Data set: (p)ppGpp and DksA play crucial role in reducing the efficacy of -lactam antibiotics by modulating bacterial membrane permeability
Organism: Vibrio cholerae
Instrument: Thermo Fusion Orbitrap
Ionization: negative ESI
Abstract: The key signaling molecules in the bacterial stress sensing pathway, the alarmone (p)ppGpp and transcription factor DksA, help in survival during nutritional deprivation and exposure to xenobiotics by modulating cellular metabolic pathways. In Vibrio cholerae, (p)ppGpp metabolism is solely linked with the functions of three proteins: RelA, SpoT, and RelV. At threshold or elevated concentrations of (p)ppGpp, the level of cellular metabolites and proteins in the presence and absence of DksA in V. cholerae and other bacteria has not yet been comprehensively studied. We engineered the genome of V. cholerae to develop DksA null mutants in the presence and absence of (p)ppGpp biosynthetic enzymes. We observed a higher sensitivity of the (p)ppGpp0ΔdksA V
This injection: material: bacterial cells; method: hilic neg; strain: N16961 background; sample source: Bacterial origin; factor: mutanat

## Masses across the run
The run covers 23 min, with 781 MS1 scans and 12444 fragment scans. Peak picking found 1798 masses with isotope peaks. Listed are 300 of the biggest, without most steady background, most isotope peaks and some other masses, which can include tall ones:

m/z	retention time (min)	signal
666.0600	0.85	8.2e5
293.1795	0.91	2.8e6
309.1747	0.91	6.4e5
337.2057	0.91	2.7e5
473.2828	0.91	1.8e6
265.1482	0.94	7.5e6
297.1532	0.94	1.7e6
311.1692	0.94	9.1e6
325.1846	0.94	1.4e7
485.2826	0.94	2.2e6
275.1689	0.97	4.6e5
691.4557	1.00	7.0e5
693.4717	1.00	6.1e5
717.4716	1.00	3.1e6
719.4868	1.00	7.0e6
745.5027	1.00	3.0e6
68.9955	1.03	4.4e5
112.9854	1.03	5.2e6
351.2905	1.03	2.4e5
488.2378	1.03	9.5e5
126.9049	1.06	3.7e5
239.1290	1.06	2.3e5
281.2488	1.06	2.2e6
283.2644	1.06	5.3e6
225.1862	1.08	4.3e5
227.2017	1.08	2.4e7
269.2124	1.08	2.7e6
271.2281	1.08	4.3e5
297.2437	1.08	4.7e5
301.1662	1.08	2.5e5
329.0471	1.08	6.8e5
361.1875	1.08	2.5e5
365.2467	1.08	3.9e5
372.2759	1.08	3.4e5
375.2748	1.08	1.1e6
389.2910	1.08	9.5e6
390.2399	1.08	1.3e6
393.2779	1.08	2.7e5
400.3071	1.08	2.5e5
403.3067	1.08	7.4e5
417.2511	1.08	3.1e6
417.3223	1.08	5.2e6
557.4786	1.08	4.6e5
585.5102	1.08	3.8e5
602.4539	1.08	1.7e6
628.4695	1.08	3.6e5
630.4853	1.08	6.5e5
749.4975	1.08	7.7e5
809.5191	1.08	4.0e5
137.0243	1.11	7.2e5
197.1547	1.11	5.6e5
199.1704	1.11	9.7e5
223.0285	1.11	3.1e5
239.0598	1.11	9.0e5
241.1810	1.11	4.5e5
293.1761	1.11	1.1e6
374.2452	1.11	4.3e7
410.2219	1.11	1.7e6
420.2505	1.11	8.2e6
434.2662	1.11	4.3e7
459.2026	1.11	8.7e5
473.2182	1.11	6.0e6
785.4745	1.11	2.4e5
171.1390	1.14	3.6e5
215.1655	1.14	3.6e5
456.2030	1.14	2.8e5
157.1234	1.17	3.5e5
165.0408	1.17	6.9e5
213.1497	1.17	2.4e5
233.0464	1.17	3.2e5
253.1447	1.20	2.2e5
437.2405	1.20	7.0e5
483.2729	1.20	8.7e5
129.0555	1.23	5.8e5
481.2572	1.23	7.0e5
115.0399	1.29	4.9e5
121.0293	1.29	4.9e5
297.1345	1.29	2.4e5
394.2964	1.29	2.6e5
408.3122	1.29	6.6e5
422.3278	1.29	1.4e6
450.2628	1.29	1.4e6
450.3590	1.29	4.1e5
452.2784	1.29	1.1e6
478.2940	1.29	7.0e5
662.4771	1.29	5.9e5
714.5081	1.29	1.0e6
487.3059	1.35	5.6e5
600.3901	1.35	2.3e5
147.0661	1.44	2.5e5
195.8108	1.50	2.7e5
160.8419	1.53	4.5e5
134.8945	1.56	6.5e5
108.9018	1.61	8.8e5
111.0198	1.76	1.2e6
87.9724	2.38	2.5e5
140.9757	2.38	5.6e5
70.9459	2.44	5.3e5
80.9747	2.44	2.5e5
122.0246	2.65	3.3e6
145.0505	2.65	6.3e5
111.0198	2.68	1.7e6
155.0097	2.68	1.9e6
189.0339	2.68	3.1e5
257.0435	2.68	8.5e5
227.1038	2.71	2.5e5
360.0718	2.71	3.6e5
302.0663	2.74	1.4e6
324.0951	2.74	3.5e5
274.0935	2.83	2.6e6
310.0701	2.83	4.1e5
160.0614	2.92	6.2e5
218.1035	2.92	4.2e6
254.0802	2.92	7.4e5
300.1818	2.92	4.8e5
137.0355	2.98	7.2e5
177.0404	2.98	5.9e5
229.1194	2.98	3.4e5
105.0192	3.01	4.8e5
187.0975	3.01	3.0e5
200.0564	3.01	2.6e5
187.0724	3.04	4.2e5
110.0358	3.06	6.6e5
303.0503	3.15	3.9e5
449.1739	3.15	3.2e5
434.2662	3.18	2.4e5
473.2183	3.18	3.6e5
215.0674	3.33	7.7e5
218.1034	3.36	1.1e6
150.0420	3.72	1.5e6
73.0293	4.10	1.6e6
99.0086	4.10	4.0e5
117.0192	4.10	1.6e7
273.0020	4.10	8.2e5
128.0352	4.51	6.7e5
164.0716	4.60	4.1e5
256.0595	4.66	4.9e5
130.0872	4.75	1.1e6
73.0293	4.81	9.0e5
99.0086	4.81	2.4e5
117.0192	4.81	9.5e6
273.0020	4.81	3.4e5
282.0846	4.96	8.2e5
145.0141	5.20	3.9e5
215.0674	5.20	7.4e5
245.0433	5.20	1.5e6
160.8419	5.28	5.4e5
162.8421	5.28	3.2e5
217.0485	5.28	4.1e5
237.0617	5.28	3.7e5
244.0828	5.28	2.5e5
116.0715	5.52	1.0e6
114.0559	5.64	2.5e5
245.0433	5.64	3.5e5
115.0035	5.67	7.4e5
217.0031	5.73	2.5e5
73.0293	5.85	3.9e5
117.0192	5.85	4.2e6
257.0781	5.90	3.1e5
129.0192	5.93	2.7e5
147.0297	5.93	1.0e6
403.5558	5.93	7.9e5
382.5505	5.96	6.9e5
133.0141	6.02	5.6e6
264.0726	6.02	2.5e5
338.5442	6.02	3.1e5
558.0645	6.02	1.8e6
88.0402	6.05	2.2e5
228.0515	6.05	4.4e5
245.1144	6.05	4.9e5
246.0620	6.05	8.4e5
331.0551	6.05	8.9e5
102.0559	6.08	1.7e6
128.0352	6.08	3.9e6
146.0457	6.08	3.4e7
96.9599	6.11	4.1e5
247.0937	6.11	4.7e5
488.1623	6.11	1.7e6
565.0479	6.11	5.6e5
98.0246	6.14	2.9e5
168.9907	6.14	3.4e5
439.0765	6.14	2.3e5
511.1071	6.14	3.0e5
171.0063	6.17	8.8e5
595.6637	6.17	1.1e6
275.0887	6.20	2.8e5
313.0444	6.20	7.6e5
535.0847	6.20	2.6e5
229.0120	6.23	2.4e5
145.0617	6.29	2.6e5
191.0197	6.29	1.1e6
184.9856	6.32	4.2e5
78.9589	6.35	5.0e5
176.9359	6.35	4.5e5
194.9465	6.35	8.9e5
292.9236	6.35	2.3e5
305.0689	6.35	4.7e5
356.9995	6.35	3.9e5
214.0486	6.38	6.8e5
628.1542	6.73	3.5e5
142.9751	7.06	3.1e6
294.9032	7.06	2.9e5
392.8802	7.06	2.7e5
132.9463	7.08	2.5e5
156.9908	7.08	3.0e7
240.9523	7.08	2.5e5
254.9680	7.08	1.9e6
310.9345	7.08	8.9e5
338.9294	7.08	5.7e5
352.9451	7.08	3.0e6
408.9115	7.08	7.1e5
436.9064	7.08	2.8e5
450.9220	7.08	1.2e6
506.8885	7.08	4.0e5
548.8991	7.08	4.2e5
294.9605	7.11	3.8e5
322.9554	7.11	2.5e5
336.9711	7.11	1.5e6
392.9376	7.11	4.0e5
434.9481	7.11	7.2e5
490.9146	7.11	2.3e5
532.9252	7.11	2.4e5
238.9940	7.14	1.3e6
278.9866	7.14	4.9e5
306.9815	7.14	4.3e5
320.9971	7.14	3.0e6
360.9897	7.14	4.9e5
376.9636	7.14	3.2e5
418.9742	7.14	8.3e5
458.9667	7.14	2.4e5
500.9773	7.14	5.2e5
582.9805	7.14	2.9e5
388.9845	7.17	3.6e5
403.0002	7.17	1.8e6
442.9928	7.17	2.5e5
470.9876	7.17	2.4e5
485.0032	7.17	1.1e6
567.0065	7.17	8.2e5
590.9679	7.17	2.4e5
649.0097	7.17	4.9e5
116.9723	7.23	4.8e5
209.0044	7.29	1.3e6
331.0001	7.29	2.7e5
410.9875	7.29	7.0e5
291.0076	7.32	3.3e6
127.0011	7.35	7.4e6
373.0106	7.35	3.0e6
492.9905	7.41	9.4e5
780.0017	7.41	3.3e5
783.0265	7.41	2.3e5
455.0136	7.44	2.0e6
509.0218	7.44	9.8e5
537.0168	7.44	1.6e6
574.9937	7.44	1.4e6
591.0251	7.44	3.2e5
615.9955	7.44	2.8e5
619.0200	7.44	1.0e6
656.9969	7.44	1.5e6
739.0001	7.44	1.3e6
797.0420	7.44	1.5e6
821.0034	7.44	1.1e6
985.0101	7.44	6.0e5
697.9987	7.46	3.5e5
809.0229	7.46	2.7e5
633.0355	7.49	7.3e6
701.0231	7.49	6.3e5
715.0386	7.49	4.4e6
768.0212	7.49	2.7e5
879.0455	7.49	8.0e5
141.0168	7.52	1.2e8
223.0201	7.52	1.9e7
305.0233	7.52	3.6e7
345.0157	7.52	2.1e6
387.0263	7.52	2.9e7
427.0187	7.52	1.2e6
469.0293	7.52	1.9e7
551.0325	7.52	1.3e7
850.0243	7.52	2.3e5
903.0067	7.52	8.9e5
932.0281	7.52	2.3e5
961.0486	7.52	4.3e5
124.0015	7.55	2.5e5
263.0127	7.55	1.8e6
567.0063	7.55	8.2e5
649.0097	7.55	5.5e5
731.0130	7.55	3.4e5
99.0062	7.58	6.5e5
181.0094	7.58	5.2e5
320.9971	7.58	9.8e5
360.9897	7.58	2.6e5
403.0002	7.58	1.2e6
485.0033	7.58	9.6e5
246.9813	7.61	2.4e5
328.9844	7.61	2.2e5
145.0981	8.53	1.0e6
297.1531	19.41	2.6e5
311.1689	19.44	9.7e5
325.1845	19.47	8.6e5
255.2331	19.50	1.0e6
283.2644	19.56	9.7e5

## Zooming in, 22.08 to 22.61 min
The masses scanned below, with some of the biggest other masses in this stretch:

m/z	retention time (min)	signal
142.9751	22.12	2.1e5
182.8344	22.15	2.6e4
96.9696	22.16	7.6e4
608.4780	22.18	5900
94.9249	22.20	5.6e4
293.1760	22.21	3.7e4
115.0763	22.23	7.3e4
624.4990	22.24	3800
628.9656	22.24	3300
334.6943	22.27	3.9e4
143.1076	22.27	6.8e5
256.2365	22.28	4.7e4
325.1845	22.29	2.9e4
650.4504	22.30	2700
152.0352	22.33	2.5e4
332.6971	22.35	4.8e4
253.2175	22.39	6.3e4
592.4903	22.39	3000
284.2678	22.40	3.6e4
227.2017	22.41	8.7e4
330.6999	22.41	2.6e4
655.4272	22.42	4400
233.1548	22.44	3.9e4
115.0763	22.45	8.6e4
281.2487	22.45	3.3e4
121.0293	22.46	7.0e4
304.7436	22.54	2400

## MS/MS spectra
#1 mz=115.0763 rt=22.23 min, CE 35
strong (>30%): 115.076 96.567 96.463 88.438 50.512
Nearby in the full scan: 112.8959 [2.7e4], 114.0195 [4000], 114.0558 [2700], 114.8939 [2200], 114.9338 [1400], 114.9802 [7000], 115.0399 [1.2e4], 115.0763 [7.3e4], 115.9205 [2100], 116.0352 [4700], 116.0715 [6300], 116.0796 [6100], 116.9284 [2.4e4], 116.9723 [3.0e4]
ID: Ion formula probably C6H11O2-. This scan alone may not settle the call. Much of the strong signal is not assigned to this ion.

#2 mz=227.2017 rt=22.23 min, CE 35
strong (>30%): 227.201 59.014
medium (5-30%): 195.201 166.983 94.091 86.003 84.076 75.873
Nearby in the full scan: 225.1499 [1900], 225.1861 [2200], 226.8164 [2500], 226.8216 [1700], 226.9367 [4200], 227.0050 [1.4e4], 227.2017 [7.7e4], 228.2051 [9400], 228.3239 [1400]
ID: Ion formula C14H27O2-; adduct and structure open.

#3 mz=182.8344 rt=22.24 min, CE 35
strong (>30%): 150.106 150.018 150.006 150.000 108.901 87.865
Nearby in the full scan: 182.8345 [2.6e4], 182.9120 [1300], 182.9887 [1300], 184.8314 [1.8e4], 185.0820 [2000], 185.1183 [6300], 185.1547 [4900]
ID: Reads as inorganic or metal-containing ion. This scan alone may not settle the call.

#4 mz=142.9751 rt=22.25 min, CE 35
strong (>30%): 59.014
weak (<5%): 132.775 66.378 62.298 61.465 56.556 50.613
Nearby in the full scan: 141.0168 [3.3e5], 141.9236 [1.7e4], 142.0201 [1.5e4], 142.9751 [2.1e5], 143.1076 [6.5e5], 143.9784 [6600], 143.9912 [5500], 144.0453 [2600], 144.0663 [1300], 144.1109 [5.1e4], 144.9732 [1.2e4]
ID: Ion formula probably C2H4ClO5-. This ion alone may not settle the call. The spectrum may be mixed.

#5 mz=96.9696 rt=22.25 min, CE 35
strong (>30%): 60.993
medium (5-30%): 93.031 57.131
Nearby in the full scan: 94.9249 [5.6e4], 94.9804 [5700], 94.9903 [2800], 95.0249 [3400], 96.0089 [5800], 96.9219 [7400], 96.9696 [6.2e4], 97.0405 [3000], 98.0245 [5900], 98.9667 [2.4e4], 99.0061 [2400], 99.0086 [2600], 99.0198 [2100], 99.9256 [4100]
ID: Ion formula probably CH2ClO3-. This scan alone may not settle the call.
Peaks:
  60.993 CHO3- loss of HCl
Structure candidates, most likely first:
  Carbonic acid, O=C(O)O as [M+Cl]- (0.20)
  chloromethanetriol, OC(O)(O)Cl as [M-H]- (0.09)
  not listed (0.71)

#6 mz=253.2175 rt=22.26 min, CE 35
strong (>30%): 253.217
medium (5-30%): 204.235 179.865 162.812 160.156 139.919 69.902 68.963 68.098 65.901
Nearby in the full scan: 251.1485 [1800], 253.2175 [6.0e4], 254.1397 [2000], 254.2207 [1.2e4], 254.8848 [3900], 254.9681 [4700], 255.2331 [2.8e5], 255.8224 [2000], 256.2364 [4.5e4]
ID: Ion formula probably C16H29O2-.

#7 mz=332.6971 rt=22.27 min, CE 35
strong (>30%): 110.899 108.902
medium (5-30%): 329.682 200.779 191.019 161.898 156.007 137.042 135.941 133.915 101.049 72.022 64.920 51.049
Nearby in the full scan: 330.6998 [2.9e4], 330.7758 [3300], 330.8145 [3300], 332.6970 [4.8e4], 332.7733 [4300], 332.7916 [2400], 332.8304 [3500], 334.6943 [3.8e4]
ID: Reads as inorganic or metal-containing ion.

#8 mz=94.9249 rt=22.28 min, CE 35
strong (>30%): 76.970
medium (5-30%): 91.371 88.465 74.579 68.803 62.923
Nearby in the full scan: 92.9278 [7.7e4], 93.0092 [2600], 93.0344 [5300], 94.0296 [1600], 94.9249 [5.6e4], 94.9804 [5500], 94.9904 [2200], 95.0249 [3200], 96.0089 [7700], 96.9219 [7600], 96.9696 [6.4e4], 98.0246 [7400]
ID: Reads as inorganic or metal-containing ion. This scan alone may not settle the call.

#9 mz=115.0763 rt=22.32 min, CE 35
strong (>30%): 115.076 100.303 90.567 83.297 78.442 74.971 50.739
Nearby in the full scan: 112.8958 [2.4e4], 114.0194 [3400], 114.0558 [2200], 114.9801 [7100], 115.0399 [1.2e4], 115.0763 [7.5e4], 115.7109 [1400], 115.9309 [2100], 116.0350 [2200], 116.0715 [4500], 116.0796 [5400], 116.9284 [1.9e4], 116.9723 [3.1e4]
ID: Ion formula probably C6H11O2-. This scan alone may not settle the call. Much of the strong signal is not assigned to this ion.

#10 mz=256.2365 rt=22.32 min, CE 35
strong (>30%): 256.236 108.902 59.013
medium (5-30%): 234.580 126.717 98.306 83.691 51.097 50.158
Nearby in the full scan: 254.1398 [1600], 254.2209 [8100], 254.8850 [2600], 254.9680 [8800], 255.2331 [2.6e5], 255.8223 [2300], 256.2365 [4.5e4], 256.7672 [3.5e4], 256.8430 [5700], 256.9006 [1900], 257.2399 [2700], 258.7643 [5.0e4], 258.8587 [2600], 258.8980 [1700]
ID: Ion formula C16H31O2-; adduct and structure open. What was isolated is the M+1 isotope of that ion.

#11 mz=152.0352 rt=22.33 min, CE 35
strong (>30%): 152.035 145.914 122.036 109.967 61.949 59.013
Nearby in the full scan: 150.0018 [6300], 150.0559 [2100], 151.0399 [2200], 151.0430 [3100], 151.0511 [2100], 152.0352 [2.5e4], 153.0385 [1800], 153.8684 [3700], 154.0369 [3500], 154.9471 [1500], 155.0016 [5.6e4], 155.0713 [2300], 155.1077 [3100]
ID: C7H6NO3-; most likely C7H7NO3 as [M-H]-. No structure assigned.

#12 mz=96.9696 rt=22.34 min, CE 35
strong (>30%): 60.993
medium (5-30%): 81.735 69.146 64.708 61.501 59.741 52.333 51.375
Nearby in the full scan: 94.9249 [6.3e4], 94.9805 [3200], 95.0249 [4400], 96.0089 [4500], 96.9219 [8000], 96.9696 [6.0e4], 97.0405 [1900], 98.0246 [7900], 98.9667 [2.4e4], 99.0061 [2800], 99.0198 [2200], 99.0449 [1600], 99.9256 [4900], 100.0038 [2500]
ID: Ion formula probably CH2ClO3-. This scan alone may not settle the call. Much of the strong signal is not assigned to this ion.

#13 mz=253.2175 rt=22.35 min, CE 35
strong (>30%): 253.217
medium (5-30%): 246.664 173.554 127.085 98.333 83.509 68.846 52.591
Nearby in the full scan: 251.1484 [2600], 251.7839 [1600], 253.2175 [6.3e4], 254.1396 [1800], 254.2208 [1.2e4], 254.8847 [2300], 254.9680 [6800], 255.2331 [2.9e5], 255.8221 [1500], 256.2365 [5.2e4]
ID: Ion formula probably C16H29O2-. This scan alone may not settle the call.

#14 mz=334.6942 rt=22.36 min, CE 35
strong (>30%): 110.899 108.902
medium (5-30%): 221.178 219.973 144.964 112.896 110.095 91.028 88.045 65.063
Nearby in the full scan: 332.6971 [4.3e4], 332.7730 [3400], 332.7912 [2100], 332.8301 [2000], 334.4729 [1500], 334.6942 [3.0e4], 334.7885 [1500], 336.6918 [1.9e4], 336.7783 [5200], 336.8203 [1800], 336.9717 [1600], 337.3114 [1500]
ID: Reads as inorganic or metal-containing ion.

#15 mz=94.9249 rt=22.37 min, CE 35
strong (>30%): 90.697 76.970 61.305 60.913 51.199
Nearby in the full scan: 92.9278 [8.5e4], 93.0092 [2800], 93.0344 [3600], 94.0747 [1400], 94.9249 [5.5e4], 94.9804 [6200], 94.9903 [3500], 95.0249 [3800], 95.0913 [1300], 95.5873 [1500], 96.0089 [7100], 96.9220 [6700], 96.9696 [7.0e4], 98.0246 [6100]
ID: Reads as inorganic or metal-containing ion. This scan alone may not settle the call.

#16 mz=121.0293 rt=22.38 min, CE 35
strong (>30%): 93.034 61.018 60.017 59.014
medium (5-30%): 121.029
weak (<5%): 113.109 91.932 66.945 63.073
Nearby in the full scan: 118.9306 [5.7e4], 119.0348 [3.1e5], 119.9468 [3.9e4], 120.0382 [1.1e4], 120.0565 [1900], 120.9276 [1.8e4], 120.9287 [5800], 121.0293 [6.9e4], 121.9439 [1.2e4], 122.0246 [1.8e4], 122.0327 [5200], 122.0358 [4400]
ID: C7H5O2-; most likely C7H6O2 as [M-H]-. No structure assigned.

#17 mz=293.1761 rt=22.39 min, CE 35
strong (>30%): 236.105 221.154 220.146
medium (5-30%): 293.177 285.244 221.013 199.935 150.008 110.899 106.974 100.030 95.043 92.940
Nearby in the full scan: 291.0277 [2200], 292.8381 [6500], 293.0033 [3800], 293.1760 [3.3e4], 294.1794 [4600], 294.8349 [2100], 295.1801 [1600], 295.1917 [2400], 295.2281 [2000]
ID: Ion formula C17H25O4-; adduct and structure open. This scan alone may not settle the call.
Peaks:
  220.146 C14H20O2-•
  221.154 C14H21O2- loss of C3H4O2
  236.105 C13H16O4-•
  293.177 C17H25O4- (precursor)

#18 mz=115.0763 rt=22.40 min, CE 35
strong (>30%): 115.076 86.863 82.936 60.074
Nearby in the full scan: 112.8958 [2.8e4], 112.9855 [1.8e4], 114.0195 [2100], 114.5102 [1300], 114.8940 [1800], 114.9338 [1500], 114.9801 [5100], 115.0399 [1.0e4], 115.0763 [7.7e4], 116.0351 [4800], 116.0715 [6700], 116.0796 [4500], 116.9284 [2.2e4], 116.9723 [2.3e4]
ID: Ion formula probably C6H11O2-. This scan alone may not settle the call. Much of the strong signal is not assigned to this ion.

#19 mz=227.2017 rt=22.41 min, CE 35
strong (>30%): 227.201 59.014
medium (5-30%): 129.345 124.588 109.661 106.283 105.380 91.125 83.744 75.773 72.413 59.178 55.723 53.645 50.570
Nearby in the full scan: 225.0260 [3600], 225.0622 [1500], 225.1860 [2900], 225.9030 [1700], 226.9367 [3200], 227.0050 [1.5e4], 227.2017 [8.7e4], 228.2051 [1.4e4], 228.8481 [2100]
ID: Ion formula C14H27O2-; adduct and structure open. This scan alone may not settle the call.

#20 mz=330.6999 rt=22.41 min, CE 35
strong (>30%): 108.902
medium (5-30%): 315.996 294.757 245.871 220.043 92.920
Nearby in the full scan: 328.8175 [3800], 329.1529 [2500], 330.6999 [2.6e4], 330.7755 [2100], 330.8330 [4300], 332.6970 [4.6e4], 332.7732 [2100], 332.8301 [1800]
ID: Reads as inorganic or metal-containing ion.

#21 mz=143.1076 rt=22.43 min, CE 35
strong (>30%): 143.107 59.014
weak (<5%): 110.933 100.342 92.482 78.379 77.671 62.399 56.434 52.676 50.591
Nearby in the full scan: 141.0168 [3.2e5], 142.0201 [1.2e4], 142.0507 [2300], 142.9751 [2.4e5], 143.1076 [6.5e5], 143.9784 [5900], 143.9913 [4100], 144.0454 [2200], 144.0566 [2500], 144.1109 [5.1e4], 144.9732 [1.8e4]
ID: C8H15O2-; most likely C8H16O2 as [M-H]-. No structure assigned.
Peaks:
  59.014 C2H3O2- loss of C6H12
  143.107 C8H15O2- (precursor)
Structure candidates for C8H16O2 [M-H]-, most likely first:
  Hexyl acetate, CCCCCCOC(C)=O (0.15)
  octanoate, CCCCCCCC(=O)O (0.12)
  3,3-dimethylhexanoic acid, CCCC(C)(C)CC(=O)O (0.04)
  3,5-dimethylhexanoic acid, CC(C)CC(C)CC(=O)O (0.04)
  not listed (0.65)

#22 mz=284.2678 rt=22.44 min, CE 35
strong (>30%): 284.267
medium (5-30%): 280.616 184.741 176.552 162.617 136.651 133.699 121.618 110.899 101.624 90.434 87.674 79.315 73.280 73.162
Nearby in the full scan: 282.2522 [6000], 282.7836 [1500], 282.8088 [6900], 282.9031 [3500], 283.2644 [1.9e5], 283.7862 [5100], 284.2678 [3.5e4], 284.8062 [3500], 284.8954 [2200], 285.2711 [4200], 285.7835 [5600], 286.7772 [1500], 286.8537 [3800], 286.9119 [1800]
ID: Ion formula C18H35O2-; adduct and structure open. What was isolated is the M+1 isotope of that ion.

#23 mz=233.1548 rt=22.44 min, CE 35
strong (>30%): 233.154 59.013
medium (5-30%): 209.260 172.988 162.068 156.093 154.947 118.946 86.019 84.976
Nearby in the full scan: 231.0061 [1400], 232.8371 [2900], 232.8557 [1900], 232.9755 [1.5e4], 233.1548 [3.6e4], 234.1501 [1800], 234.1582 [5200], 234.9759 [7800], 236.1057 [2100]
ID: Ion formula C15H21O2-; adduct and structure open.

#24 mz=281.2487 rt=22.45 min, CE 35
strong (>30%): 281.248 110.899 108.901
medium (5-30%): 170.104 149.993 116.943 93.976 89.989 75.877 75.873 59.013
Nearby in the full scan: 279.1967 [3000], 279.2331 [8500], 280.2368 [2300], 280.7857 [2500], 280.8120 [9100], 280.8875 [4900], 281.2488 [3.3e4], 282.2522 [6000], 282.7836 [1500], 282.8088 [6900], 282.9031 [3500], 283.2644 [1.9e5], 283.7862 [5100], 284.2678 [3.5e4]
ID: Ion formula probably C18H33O2-. This scan alone may not settle the call. Much of the strong signal is not assigned to this ion.

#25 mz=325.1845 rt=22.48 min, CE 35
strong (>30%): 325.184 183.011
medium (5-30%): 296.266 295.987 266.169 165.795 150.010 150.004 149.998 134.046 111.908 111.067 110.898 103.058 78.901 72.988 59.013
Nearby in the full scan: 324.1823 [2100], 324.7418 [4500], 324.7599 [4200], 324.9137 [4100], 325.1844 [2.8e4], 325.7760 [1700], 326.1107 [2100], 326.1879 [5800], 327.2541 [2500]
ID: Ion formula probably C18H29O3S-. This scan alone may not settle the call.

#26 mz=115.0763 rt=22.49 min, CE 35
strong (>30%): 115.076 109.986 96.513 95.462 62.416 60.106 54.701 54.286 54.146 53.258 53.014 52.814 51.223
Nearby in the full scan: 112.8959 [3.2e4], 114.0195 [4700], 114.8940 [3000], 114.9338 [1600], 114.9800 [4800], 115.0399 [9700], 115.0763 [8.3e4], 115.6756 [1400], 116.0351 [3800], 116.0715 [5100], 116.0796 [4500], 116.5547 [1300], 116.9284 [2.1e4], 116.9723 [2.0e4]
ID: Ion formula probably C6H11O2-. This scan alone may not settle the call. Much of the strong signal is not assigned to this ion.

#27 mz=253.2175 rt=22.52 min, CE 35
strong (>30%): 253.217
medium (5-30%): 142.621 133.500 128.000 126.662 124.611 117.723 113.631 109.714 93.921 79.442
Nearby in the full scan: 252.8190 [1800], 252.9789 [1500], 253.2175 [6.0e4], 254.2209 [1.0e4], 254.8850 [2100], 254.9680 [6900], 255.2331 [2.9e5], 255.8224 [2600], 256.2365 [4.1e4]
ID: Ion formula probably C16H29O2-. This scan alone may not settle the call.

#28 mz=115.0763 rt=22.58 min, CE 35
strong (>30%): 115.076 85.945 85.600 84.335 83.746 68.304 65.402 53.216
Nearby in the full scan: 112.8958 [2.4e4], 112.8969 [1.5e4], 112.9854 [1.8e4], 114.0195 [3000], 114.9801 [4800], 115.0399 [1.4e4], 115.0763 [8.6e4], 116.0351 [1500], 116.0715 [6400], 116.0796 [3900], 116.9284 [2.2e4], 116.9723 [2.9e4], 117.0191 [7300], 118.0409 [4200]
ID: Ion formula probably C6H11O2-. This scan alone may not settle the call. Much of the strong signal is not assigned to this ion.

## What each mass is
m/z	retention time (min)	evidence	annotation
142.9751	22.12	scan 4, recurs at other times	tentatively C2H4ClO5- (the spectrum may be mixed) (perhaps background, or a peak's tail)
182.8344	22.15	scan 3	probably an inorganic or metal-containing ion
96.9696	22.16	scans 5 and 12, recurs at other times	tentatively CH2ClO3- (perhaps background, or a peak's tail)
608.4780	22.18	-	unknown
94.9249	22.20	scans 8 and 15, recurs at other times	probably an inorganic or metal-containing ion (perhaps background, or a peak's tail)
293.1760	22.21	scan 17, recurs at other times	probably C17H25O4- (perhaps background, or a peak's tail)
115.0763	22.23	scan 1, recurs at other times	tentatively C6H11O2- (the spectrum may be mixed) (perhaps background, or a peak's tail)
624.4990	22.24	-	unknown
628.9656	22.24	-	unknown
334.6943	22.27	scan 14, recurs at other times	probably an inorganic or metal-containing ion (perhaps background, or a peak's tail)
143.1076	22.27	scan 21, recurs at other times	probably C8H16O2 [M-H]- (perhaps background, or a peak's tail)
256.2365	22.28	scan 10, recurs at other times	perhaps an isotope peak of C16H31O2- (perhaps background, or a peak's tail)
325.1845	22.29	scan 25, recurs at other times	tentatively C18H29O3S- (perhaps background, or a peak's tail)
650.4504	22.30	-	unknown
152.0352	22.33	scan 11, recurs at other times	probably C7H7NO3 [M-H]- (perhaps background, or a peak's tail)
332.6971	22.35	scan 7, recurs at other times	probably an inorganic or metal-containing ion (perhaps background, or a peak's tail)
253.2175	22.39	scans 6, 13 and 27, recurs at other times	tentatively C16H29O2- (perhaps background, or a peak's tail)
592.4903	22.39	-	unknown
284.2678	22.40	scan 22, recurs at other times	perhaps an isotope peak of C18H35O2- (perhaps background, or a peak's tail)
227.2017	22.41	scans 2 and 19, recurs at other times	probably C14H27O2- (perhaps background, or a peak's tail)
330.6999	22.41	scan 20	probably an inorganic or metal-containing ion
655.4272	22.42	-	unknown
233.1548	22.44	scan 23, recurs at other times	probably C15H21O2- (perhaps background, or a peak's tail)
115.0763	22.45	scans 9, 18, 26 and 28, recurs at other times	tentatively C6H11O2- (the spectrum may be mixed) (perhaps background, or a peak's tail)
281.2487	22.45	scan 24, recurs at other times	tentatively C18H33O2- (the spectrum may be mixed) (perhaps background, or a peak's tail)
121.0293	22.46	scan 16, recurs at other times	probably C7H6O2 [M-H]- (perhaps background, or a peak's tail)
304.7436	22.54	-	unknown